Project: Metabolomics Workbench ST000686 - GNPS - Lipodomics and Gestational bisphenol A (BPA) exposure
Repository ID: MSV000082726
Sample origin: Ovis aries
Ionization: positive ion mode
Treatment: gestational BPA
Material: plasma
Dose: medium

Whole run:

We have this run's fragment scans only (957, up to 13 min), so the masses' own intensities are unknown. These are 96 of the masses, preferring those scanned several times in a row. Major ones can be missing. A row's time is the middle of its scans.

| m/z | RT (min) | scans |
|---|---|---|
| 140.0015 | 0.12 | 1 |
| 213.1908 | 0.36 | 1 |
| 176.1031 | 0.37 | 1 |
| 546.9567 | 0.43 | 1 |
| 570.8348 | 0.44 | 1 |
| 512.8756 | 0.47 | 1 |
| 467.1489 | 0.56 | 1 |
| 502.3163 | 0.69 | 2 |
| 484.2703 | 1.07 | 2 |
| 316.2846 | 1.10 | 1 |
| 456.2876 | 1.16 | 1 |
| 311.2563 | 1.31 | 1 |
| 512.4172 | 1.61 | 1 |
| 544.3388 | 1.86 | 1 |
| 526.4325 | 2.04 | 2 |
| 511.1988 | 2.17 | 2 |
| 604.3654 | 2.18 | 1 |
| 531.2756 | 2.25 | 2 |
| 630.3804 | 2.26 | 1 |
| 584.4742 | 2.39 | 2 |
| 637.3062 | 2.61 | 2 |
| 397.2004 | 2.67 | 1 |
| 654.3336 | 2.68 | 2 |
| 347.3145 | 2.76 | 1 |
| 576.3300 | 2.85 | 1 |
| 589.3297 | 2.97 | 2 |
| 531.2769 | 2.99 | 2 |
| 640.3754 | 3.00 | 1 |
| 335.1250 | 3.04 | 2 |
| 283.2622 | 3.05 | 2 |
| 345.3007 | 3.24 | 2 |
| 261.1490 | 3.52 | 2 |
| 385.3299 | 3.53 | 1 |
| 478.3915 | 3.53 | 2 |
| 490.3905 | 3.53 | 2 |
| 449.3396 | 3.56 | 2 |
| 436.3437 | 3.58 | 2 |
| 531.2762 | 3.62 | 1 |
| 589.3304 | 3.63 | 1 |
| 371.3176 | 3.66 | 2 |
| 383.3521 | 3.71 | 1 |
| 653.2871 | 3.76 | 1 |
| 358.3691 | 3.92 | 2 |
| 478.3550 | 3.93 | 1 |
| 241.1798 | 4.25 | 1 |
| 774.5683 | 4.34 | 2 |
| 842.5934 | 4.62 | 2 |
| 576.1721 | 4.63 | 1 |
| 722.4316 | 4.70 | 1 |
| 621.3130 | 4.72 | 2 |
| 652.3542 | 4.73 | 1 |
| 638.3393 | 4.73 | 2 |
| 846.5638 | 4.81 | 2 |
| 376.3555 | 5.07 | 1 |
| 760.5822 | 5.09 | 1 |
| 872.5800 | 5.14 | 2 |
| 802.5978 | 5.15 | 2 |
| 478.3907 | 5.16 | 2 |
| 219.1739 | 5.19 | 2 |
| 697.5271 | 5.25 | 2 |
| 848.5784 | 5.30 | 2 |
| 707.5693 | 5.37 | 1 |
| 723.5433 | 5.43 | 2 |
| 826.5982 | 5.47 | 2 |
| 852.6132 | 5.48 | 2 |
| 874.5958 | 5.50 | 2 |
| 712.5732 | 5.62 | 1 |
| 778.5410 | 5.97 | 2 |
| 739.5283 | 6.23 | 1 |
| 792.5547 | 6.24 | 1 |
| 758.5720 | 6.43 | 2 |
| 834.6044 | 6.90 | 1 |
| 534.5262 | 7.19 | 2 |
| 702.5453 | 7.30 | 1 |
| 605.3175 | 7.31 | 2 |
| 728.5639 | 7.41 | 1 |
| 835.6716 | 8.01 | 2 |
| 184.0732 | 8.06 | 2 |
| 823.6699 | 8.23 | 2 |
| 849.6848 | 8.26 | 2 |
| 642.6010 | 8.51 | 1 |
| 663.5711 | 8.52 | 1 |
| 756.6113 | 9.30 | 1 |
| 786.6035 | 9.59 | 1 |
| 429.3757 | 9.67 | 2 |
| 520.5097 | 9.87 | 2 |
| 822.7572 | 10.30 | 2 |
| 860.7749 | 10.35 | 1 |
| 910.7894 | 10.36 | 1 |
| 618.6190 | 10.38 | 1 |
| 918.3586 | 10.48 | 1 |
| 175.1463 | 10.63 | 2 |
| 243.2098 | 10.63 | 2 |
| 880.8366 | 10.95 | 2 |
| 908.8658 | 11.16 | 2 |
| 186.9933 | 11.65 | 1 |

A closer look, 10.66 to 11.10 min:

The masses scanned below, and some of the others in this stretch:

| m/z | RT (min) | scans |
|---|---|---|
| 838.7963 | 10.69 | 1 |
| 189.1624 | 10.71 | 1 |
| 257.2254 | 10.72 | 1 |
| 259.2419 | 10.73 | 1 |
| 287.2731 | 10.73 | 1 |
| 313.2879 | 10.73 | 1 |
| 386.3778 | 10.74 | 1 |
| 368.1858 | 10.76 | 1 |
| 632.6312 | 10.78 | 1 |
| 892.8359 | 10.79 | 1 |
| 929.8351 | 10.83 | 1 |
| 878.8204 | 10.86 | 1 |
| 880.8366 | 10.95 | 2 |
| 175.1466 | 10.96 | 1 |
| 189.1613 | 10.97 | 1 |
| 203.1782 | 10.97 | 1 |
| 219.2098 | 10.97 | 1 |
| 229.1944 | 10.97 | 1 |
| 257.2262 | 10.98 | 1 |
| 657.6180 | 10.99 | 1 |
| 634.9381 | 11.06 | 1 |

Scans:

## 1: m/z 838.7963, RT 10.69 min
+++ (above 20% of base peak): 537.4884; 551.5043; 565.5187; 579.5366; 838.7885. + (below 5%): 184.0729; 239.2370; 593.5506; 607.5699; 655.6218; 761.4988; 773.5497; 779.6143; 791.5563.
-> Best ion formula, uncertain: C52H104NO6+.
Annotated peaks:
- 537.4884: C34H65O4+
- 551.5043: C35H67O4+
- 565.5187: C36H69O4+
- 579.5366: C37H71O4+
- 838.7885: precursor

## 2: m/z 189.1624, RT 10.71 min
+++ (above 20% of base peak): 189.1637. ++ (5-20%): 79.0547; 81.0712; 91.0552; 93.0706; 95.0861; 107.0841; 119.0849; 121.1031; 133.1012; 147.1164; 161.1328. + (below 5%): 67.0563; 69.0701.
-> The ion is C14H21+.
Annotated peaks:
- 69.0701: C5H9+
- 79.0547: C6H7+
- 81.0712: C6H9+
- 91.0552: C7H7+ loss of C7H14
- 93.0706: C7H9+ loss of C7H12
- 95.0861: C7H11+ loss of C7H10
- 107.0841: C8H11+ loss of C6H10
- 119.0849: C9H11+ loss of C5H10
- 133.1012: C10H13+ loss of C4H8
- 147.1164: C11H15+ loss of C3H6
- 161.1328: C12H17+ loss of C2H4
- 189.1637: precursor

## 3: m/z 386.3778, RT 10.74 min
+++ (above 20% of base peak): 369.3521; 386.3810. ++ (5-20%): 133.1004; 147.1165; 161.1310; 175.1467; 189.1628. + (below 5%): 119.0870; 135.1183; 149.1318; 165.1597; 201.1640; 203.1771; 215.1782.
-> The ion is C27H48N+. Class: Steroids and steroid derivatives.
Annotated peaks:
- 133.1004: C10H13+
- 147.1165: C11H15+
- 161.1310: C12H17+
- 175.1467: C13H19+
- 189.1628: C14H21+
- 215.1782: C16H23+
- 369.3521: C27H45+ loss of NH3
- 386.3810: precursor

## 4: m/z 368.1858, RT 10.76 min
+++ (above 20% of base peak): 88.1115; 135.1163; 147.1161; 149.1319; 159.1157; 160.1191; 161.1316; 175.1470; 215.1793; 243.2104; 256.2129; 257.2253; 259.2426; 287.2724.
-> Low-mass fragments fit 88.1115 C5H14N+.

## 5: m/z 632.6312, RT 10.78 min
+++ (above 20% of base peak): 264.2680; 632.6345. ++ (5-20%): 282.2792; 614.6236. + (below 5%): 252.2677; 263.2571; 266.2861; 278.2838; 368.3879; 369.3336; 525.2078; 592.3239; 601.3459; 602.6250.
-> C42H82NO2+; most likely C42H83NO3 as [M+H-H2O]+. No structure assigned.
Annotated peaks:
- 252.2677: C17H34N+
- 264.2680: C18H34N+
- 278.2838: C19H36N+
- 282.2792: C18H36NO+
- 602.6250: C41H80NO+ loss of CH2O
- 614.6236: C42H80NO+ loss of H2O
- 632.6345: precursor

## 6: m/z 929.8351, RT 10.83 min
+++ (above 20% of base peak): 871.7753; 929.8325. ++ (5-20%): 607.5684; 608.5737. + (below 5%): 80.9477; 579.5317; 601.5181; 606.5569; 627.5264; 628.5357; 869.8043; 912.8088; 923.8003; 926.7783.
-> Best ion formula, uncertain: C59H110NO6+.

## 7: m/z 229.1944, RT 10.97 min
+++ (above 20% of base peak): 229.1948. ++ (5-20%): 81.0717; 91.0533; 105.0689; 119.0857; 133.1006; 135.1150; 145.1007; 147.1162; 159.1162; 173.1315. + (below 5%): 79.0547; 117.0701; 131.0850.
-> The ion is C17H25+.
Annotated peaks:
- 79.0547: C6H7+
- 91.0533: C7H7+
- 105.0689: C8H9+
- 117.0701: C9H9+
- 119.0857: C9H11+
- 131.0850: C10H11+ loss of C7H14
- 133.1006: C10H13+ loss of C7H12
- 145.1007: C11H13+ loss of C6H12
- 147.1162: C11H15+ loss of C6H10
- 159.1162: C12H15+ loss of C5H10
- 173.1315: C13H17+ loss of C4H8
- 229.1948: precursor

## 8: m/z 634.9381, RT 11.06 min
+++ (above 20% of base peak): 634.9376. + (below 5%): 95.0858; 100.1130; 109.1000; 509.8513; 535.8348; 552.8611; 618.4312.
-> Reads as inorganic or metal-containing ion.

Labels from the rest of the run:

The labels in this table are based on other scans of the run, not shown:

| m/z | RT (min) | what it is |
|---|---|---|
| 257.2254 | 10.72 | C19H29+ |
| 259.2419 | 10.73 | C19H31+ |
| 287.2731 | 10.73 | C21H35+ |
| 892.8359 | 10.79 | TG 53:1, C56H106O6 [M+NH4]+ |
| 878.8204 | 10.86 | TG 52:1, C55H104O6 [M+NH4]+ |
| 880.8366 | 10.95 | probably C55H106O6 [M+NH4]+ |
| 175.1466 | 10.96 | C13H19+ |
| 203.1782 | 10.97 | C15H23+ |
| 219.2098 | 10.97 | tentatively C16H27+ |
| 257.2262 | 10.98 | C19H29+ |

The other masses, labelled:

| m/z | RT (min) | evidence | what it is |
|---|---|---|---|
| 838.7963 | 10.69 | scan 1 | tentatively C52H104NO6+ |
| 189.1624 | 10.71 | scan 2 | C14H21+ |
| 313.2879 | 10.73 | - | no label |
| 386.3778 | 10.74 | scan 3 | C27H48N+ |
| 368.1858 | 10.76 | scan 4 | no label |
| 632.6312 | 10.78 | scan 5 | probably C42H83NO3 [M+H-H2O]+ |
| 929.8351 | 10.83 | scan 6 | perhaps an isotope peak of C59H110NO6+ |
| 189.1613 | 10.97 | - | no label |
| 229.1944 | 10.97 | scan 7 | C17H25+ |
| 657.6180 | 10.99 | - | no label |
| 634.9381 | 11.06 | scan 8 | probably an inorganic or metal-containing ion |